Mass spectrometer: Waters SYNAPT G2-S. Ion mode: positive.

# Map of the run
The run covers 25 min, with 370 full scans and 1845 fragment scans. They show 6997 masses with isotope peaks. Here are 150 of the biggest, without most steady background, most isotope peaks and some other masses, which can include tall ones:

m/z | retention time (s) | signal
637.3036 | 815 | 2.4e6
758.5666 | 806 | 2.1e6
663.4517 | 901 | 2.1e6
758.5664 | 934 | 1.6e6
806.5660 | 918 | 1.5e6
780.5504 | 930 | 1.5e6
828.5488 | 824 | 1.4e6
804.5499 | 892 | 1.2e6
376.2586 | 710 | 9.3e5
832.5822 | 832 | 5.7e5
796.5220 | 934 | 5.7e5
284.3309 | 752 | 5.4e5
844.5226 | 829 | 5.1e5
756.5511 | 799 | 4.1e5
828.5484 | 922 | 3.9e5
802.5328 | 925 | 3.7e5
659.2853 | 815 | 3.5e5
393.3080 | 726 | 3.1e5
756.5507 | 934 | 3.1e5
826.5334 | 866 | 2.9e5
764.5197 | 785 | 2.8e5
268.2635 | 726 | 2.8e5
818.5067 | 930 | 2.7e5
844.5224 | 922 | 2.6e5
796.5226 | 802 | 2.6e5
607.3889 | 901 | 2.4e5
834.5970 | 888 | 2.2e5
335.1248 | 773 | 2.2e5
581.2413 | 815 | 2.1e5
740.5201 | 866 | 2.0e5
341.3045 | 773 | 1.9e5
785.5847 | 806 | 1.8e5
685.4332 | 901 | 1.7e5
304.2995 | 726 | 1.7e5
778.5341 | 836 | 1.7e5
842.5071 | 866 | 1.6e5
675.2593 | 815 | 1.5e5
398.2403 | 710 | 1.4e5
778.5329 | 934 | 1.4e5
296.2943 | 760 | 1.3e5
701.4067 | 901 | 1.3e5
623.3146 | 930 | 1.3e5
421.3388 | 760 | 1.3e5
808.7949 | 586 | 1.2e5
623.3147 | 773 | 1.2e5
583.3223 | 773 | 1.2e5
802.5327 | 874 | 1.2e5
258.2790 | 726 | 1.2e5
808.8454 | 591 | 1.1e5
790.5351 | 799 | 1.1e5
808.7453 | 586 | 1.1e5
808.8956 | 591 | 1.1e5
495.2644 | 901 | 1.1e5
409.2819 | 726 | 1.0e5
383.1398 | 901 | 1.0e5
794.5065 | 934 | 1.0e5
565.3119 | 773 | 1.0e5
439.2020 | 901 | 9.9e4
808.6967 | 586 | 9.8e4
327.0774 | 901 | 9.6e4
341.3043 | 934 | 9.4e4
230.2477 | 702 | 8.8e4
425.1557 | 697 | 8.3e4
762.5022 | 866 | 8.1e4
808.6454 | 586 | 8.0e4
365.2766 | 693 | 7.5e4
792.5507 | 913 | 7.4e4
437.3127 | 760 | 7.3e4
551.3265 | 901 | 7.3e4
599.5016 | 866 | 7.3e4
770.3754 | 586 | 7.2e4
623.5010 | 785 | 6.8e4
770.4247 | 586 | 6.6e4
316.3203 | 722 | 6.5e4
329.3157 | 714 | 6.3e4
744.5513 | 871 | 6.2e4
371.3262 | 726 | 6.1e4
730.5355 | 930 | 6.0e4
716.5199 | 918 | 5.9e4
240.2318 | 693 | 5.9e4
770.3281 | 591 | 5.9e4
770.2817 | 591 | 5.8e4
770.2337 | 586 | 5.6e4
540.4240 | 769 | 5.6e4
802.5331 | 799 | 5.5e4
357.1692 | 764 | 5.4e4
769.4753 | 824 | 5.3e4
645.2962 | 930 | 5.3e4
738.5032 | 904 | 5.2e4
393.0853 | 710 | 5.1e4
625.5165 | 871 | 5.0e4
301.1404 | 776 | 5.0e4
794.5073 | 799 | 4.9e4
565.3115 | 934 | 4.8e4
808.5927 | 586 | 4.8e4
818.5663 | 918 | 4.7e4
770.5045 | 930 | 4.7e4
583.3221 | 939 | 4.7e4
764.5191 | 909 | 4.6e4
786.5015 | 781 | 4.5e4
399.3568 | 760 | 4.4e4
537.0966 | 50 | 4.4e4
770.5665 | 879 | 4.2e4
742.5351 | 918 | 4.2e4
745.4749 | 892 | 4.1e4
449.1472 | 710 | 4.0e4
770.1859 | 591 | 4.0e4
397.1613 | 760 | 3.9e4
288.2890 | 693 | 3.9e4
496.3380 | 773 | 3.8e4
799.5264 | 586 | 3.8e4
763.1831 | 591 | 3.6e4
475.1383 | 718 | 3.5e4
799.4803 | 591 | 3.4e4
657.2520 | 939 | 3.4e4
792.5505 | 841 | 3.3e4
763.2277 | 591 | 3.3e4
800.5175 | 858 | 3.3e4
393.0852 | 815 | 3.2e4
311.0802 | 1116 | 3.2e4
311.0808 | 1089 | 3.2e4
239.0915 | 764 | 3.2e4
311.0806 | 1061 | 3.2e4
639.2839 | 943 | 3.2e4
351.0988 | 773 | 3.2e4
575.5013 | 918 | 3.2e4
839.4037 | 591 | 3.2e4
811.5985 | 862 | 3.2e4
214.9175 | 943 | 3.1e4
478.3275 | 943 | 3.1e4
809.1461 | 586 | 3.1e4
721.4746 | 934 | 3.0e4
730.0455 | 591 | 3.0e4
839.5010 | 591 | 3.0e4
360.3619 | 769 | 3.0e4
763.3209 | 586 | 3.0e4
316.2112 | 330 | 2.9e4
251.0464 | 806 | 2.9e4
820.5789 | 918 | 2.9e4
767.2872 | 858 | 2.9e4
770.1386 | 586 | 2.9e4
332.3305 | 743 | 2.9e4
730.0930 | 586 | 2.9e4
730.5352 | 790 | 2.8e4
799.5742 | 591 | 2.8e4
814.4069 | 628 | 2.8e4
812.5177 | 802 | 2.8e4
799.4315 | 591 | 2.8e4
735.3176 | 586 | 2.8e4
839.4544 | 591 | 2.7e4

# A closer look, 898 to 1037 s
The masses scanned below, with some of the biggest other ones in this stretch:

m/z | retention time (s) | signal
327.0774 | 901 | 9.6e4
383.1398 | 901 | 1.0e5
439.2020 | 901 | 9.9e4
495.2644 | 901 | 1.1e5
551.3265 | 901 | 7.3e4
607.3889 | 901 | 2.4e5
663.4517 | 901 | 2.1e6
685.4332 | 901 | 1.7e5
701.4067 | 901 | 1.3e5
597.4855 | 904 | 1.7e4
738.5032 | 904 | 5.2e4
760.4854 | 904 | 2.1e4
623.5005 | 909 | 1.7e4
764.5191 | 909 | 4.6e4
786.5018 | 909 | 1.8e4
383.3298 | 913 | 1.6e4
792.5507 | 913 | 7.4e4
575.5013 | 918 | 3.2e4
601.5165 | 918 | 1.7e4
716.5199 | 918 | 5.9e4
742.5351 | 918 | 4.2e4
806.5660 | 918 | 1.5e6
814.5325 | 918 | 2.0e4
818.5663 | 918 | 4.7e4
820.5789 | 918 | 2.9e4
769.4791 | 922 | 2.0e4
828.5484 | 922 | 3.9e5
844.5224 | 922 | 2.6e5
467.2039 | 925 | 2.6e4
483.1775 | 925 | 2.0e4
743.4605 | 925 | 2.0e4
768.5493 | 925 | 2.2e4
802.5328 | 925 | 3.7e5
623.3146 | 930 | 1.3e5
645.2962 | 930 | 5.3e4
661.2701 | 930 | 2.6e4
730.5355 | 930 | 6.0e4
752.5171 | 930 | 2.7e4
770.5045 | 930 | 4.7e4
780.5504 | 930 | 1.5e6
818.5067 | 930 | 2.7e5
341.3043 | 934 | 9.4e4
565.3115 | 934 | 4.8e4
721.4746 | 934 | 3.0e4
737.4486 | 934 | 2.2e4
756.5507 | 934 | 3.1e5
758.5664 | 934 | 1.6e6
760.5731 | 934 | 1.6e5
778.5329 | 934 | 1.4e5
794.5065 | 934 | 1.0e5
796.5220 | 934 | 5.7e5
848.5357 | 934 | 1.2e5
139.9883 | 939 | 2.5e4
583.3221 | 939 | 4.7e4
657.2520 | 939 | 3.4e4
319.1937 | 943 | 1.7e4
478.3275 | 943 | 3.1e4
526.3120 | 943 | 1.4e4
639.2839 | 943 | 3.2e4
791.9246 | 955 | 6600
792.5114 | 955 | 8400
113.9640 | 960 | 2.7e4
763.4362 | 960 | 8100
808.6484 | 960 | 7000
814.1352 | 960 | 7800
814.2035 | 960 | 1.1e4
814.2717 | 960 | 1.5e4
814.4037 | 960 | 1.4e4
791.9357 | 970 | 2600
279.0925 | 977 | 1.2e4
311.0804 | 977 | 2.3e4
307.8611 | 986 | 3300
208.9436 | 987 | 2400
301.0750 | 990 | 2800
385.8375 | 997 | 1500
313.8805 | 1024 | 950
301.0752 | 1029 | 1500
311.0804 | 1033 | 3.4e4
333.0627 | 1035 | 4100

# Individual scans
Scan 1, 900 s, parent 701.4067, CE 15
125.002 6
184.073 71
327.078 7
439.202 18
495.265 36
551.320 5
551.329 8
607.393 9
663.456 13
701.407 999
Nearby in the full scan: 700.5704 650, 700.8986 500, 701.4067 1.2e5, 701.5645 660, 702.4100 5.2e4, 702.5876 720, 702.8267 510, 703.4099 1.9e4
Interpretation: Formula candidates: C41H54FN4O5+ 0.12.

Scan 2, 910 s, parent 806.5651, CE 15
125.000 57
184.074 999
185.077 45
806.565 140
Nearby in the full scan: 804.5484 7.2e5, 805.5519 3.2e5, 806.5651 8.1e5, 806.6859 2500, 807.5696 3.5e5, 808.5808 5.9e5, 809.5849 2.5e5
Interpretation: [M+H]+ of PC 38:6, C46H80NO8P (rule-based lipid annotation).
Fragment ions:
  m/z 806.565 C46H81NO8P+ (precursor)
  m/z 184.074 C5H15NO4P+
  m/z 125.000 C2H6O4P+

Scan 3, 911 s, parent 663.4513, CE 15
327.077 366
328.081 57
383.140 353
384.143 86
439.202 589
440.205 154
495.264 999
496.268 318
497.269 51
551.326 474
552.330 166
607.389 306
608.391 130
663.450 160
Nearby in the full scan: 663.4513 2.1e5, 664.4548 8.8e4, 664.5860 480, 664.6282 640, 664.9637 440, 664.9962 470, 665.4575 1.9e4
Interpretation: [M+H]+ of Tris(2,4-di-tert-butylphenyl)phosphate (C42H63O4P); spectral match. c1(C(C)(C)C)ccc(OP(=O)(Oc2ccc(C(C)(C)C)cc2C(C)(C)C)Oc2ccc(C(C)(C)C)cc2C(C)(C)C)c(C(C)(C)C)c1. Compound class: Organic acids and derivatives / Organic phosphoric acids and derivatives.
Fragment ions:
  m/z 663.450 C42H64O4P+ (precursor)
  m/z 607.389 C38H56O4P+ loss of C4H8
  m/z 495.264 C30H40O4P+
  m/z 439.202 C26H32O4P+
  m/z 383.140 C22H24O4P+
  m/z 327.077 C18H16O4P+

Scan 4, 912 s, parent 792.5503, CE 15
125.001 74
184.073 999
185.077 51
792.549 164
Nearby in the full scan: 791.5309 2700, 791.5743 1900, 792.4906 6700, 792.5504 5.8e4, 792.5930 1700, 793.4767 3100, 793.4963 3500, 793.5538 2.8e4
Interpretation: Tentative composition C45H79NO8P+.
Fragment ions:
  m/z 792.549 C45H79NO8P+ (precursor)
  m/z 184.073 C5H15NO4P+
  m/z 125.001 C2H6O4P+

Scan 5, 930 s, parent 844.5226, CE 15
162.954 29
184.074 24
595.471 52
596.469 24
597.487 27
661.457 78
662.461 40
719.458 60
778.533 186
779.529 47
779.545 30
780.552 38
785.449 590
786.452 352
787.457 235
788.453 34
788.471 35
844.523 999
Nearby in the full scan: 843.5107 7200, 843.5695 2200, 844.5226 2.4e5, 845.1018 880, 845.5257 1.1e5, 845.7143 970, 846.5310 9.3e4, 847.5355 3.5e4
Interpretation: This mass peaks at the same time as that of scan 2, and together they fit one molecule, C46H80NO8P, as [M+H]+ there and [M+K]+ here. So this ion is probably C46H80KNO8P+.

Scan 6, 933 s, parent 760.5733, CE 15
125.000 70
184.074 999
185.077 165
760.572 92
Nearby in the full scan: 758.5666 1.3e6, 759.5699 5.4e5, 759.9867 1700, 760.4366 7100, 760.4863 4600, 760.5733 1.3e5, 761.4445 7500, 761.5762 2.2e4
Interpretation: Tentatively the lipid PC 34:2 (C42H80NO8P, [M+H]+). What was isolated is the M+2 isotope of that ion.

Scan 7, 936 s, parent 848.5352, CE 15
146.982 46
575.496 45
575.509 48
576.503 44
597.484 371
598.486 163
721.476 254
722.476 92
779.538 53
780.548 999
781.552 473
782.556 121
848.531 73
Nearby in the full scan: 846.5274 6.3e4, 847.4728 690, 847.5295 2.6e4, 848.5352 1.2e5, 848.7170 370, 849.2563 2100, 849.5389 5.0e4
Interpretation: Tentative composition C45H80NNaO10P+. Another ion of the same compound would help confirm this.

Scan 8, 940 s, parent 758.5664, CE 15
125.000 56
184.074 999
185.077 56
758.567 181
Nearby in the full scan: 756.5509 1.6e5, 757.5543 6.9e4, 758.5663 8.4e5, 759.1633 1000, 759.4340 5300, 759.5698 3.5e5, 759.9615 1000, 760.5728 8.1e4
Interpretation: [M+H]+ of PC 34:2, C42H80NO8P.
Fragment ions:
  m/z 758.567 C42H81NO8P+ (precursor)
  m/z 184.074 C5H15NO4P+
  m/z 125.000 C2H6O4P+

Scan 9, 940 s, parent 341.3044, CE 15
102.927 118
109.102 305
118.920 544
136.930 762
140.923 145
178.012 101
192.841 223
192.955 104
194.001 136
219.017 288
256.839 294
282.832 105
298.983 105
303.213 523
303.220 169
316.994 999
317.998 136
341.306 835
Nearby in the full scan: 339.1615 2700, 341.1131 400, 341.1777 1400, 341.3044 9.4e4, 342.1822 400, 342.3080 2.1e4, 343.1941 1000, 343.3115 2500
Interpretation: Tentative composition C21H41O3+. May be an in-source fragment. Some main peaks are unassigned, so the spectrum may be mixed.

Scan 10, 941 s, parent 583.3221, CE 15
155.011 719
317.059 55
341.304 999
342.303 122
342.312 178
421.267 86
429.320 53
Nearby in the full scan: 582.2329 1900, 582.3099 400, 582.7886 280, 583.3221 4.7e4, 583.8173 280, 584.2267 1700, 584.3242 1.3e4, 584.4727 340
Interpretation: Probably LPI 18:0, C27H53O12P, as [M+H-H2O]+.
Fragment ions:
  m/z 429.320 C24H45O6+
  m/z 341.304 C21H41O3+
  m/z 155.011 C3H8O5P+

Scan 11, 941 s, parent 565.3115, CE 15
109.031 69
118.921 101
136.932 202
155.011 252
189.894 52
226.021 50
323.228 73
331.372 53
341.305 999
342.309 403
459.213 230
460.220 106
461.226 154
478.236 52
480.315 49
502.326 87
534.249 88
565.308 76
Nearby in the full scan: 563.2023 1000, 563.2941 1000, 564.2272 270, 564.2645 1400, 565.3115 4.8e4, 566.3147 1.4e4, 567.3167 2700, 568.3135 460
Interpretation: Comes out with scan 10, and together they fit one molecule, C27H53O12P, as [M+H-H2O]+ there and [M+H-2H2O]+ here. So this ion is probably C27H50O10P+.
Fragment ions:
  m/z 341.305 C21H41O3+
  m/z 155.011 C3H8O5P+

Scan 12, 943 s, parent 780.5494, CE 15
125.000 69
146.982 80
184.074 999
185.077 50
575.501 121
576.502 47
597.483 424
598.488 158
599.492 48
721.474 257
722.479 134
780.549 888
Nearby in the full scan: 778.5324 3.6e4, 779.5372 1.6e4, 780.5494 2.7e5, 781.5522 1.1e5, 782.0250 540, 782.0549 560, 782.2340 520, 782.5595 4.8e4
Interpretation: Elutes with scan 8, and the two masses fit one molecule, C42H80NO8P, as [M+H]+ there and [M+Na]+ here. The ion is then C42H80NNaO8P+.
Fragment ions:
  m/z 780.549 C42H80NNaO8P+ (precursor)
  m/z 575.501 C35H68NaO4+
  m/z 146.982 C2H5NaO4P+

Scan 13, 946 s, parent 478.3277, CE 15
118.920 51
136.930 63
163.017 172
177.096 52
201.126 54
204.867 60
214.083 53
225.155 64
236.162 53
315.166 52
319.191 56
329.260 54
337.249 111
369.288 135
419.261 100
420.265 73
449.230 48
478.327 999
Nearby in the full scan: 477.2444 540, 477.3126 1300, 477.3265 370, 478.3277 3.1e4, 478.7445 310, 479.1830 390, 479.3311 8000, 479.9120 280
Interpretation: No confident match or formula.

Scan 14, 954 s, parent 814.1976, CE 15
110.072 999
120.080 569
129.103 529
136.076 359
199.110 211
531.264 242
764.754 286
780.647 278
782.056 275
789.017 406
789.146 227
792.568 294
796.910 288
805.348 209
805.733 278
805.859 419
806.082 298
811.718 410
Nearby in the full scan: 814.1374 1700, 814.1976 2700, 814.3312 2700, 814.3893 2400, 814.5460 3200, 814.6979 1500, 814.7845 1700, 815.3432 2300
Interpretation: Unknown. The spectrum may be mixed.

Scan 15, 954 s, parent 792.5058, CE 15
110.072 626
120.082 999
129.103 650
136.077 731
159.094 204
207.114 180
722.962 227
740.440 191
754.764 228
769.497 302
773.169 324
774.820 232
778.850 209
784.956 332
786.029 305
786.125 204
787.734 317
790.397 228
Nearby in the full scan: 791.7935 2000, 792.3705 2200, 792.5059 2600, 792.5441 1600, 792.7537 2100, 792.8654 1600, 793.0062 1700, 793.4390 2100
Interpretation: Unknown. The spectrum may be mixed.

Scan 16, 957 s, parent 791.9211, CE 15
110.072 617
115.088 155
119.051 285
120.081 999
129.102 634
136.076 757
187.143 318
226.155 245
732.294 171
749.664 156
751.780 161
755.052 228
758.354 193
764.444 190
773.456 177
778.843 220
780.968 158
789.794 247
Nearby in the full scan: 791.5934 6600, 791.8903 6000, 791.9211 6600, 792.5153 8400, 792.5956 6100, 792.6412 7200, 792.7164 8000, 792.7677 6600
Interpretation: No confident match or formula. The spectrum may be mixed.

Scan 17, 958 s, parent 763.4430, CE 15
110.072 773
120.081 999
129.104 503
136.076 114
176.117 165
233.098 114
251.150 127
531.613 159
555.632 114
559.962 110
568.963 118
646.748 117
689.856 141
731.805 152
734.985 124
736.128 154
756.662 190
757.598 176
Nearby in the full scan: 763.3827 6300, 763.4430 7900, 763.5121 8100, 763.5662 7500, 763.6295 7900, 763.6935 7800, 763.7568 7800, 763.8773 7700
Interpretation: No annotation. The spectrum may be mixed.

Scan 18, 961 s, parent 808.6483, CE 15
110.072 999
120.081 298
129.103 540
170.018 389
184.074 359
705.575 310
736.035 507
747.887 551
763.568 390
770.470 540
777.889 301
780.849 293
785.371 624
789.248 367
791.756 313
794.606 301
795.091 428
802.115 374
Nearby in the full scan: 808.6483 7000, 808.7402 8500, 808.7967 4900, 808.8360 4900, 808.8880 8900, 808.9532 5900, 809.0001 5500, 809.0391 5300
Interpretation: Reads as multiply charged ion. Another ion of the same compound would help confirm this. The spectrum may be mixed.

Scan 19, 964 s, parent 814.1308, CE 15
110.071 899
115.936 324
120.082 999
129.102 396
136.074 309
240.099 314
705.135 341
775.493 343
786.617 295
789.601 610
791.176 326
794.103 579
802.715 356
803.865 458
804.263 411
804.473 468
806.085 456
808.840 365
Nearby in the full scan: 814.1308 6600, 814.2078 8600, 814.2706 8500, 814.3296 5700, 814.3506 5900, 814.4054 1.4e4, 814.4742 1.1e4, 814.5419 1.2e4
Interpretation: Reads as multiply charged ion. Another ion of the same compound would help confirm this. The spectrum may be mixed.

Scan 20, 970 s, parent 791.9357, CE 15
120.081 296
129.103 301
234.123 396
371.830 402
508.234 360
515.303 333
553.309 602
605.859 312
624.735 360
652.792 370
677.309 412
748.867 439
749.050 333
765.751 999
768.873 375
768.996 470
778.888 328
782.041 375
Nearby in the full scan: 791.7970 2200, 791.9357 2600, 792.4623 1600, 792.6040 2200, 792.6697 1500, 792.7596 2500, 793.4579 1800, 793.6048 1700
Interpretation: Unassigned. The spectrum may be mixed.

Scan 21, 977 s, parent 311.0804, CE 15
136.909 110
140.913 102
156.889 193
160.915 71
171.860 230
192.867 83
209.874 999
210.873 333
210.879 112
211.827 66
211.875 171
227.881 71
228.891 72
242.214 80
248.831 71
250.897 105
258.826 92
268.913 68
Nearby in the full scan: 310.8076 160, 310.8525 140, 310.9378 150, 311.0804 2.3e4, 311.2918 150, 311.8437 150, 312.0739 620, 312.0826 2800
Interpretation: Tentative composition C12H15N4O4S+. Some main peaks are unassigned, so the spectrum may be mixed.

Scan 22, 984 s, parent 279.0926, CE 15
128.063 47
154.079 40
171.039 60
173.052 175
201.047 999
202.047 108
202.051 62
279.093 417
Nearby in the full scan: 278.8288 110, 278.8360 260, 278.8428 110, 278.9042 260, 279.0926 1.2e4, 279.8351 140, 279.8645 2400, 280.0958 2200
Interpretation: [M+H]+ of C18H15OP, probably Triphenylphosphine oxide, O=P(c1ccccc1)(c1ccccc1)c1ccccc1. Likely class: Benzene and substituted derivatives. A better scan would help confirm this.
Fragment ions:
  m/z 279.093 C18H16OP+ (precursor)
  m/z 201.047 C12H10OP+ (*P(=O)(c1ccccc1)c1ccccc1)
Chance of each structure for C18H15OP [M+H]+:
  Triphenylphosphine oxide, O=P(c1ccccc1)(c1ccccc1)c1ccccc1, p=0.78
  other, p=0.22

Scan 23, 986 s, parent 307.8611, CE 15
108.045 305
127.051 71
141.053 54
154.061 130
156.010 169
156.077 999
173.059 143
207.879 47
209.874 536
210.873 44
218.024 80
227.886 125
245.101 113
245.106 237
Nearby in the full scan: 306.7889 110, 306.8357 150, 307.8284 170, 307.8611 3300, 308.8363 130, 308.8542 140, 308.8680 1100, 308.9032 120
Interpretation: Reads as inorganic or metal-containing ion. A better scan would help confirm this.

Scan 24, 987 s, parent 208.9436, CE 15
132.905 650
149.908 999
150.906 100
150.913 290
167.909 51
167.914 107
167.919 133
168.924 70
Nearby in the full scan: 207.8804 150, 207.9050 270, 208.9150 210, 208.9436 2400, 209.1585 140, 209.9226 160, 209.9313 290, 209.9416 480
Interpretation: Reads as inorganic or metal-containing ion.

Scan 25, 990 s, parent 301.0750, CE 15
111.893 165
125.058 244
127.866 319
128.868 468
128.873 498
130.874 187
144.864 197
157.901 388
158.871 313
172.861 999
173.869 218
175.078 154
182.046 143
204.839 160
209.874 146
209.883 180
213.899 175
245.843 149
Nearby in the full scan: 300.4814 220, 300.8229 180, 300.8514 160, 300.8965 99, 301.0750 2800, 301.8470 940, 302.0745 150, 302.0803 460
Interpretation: Composition C18H15NaOP+; not identified further. Another ion of the same compound would help confirm this. Some main peaks are unassigned, so the spectrum may be mixed.

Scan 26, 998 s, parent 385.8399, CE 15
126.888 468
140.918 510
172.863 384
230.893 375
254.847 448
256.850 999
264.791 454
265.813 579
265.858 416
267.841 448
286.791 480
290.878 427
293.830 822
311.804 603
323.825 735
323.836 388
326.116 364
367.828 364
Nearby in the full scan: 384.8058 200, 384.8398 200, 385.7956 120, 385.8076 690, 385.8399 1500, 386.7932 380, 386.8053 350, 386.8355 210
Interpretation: Tentative composition C6H6BrKNO7S2+. The spectrum may be mixed.

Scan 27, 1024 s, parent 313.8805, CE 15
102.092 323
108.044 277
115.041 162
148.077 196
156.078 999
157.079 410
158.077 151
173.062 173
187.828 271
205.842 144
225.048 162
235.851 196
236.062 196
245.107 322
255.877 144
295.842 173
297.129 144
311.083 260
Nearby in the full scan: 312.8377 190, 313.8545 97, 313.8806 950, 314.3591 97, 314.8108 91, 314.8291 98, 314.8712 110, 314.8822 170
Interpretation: Unknown. The spectrum may be mixed.

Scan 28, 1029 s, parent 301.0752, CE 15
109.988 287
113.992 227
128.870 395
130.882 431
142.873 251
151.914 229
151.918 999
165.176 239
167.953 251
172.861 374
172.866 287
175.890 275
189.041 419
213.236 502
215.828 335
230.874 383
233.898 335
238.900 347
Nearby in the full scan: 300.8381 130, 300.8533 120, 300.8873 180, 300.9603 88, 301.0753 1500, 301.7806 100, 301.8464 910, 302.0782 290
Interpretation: Composition C18H15NaOP+; not identified further. Another ion of the same compound would help confirm this. Some main peaks are unassigned, so the spectrum may be mixed.

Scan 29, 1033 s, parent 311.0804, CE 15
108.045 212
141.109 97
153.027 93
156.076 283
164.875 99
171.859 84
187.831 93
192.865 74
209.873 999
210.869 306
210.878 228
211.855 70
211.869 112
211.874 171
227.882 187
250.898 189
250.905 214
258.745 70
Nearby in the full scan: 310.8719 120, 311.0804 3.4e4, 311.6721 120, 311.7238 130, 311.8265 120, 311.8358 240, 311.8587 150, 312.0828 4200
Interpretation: Tentative composition C12H15N4O4S+. Some main peaks are unassigned, so the spectrum may be mixed.

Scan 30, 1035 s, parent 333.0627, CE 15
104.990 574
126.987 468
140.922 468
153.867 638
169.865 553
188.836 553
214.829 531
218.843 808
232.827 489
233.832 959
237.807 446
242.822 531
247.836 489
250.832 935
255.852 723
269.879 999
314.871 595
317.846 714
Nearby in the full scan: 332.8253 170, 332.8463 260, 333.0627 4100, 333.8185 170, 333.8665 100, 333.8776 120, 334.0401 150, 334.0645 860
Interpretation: Tentative composition C12H14N4NaO4S+. Another ion of the same compound would help confirm this. Some main peaks are unassigned, so the spectrum may be mixed.

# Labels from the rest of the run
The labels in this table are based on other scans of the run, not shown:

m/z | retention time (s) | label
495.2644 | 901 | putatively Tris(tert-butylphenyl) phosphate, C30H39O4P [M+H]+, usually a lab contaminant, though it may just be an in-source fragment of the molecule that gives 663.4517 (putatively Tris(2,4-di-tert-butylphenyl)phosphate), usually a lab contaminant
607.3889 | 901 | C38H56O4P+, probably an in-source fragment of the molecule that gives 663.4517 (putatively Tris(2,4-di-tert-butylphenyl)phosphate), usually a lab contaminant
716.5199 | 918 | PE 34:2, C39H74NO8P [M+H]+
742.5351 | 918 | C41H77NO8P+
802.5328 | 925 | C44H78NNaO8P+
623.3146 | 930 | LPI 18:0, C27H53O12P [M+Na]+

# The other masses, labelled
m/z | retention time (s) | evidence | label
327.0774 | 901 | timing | probably an in-source fragment of the molecule that gives 663.4517 (putatively Tris(2,4-di-tert-butylphenyl)phosphate), usually a lab contaminant
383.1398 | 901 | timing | probably an in-source fragment of the molecule that gives 663.4517 (putatively Tris(2,4-di-tert-butylphenyl)phosphate), usually a lab contaminant
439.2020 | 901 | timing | probably an in-source fragment of the molecule that gives 663.4517 (putatively Tris(2,4-di-tert-butylphenyl)phosphate), usually a lab contaminant
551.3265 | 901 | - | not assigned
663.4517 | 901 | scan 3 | putatively Tris(2,4-di-tert-butylphenyl)phosphate, C42H63O4P [M+H]+, usually a lab contaminant
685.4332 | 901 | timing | probably [M+Na]+ of the molecule that gives 663.4517 (putatively Tris(2,4-di-tert-butylphenyl)phosphate), usually a lab contaminant
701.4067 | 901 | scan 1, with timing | probably [M+K]+ of the molecule that gives 663.4517 (putatively Tris(2,4-di-tert-butylphenyl)phosphate), usually a lab contaminant
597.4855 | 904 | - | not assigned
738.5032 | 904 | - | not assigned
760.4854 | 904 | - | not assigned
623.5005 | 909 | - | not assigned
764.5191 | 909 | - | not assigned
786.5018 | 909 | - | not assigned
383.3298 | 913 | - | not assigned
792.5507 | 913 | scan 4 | tentatively C45H79NO8P+
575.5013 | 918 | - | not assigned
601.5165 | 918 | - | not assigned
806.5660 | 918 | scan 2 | PC 38:6, C46H80NO8P [M+H]+
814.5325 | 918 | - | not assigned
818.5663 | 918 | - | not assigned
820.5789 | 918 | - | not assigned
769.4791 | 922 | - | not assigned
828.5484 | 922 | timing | probably [M+Na]+ of the molecule that gives 806.5660 (PC 38:6)
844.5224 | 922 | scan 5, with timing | probably [M+K]+ of the molecule that gives 806.5660 (PC 38:6)
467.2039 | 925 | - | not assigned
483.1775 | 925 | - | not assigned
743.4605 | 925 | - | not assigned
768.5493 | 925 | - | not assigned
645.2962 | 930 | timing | probably [M+2Na-H]+ of the molecule that gives 623.3146 (LPI 18:0)
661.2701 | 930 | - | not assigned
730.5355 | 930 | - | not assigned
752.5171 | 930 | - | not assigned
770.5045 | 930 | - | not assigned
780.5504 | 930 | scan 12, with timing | probably [M+Na]+ of the molecule that gives 758.5664 (PC 34:2)
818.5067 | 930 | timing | probably [M+K]+ of the molecule that gives 802.5328 (C44H78NO8P)
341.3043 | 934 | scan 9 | tentatively C21H41O3+ (the spectrum may be mixed)
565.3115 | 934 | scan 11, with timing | probably [M+H-2H2O]+ of the molecule that gives 583.3221 (likely LPI 18:0)
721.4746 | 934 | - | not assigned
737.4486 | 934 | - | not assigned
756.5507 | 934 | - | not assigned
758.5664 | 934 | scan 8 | PC 34:2, C42H80NO8P [M+H]+
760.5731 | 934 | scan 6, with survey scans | probably an isotope peak of 758.5664
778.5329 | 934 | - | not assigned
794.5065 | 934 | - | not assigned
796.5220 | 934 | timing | probably [M+K]+ of the molecule that gives 758.5664 (PC 34:2)
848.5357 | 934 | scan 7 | tentatively C45H80NNaO10P+
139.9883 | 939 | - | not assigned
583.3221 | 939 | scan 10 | likely LPI 18:0, C27H53O12P [M+H-H2O]+
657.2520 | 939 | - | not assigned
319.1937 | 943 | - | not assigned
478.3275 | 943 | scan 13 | not assigned
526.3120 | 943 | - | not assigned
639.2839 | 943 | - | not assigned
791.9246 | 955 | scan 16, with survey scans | probably an isotope peak of 791.5944
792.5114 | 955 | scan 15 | not assigned
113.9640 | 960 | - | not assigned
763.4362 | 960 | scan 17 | not assigned
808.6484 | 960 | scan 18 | probably a multiply charged ion
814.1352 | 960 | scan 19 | probably a multiply charged ion
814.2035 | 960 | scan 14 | not assigned
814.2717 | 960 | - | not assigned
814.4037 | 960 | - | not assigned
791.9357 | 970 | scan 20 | not assigned
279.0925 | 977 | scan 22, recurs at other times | likely Triphenylphosphine oxide, C18H15OP [M+H]+, usually a lab contaminant (perhaps background, or a peak's tail)
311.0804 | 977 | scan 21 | tentatively C12H15N4O4S+ (the spectrum may be mixed)
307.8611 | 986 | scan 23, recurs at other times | probably an inorganic or metal-containing ion (perhaps background, or a peak's tail)
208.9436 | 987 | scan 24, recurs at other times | probably an inorganic or metal-containing ion (perhaps background, or a peak's tail)
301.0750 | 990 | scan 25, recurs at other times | probably C18H15NaOP+ (the spectrum may be mixed) (perhaps background, or a peak's tail)
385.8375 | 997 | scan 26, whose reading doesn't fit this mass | not assigned
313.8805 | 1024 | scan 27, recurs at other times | not assigned (perhaps background, or a peak's tail)
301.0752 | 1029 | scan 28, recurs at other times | probably C18H15NaOP+ (the spectrum may be mixed) (perhaps background, or a peak's tail)
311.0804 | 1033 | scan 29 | tentatively C12H15N4O4S+ (the spectrum may be mixed)
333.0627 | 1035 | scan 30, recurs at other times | tentatively C12H14N4NaO4S+ (the spectrum may be mixed) (perhaps background, or a peak's tail)

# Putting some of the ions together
- At 901 s, 7 masses probably come from one molecule, putatively Tris(2,4-di-tert-butylphenyl)phosphate (C42H63O4P), usually a lab contaminant: 663.4517 [M+H]+, 685.4332 [M+Na]+, 701.4067 [M+K]+, 327.0774 fragment, 383.1398 fragment, 439.2020 fragment and 607.3889 fragment.
- At 918 s, 3 masses probably come from one molecule, PC 38:6 (C46H80NO8P): 806.5660 [M+H]+, 828.5484 [M+Na]+ and 844.5224 [M+K]+.
- At 925 s, 2 masses probably come from one molecule, C44H78NO8P: 802.5328 [M+Na]+ and 818.5067 [M+K]+.
- At 930 s, 2 masses probably come from one molecule, LPI 18:0 (C27H53O12P): 623.3146 [M+Na]+ and 645.2962 [M+2Na-H]+.
- At 934 s, 3 masses probably come from one molecule, PC 34:2 (C42H80NO8P): 758.5664 [M+H]+, 780.5504 [M+Na]+ and 796.5220 [M+K]+.
- At 939 s, 2 masses probably come from one molecule, likely LPI 18:0 (C27H53O12P): 583.3221 [M+H-H2O]+ and 565.3115 [M+H-2H2O]+.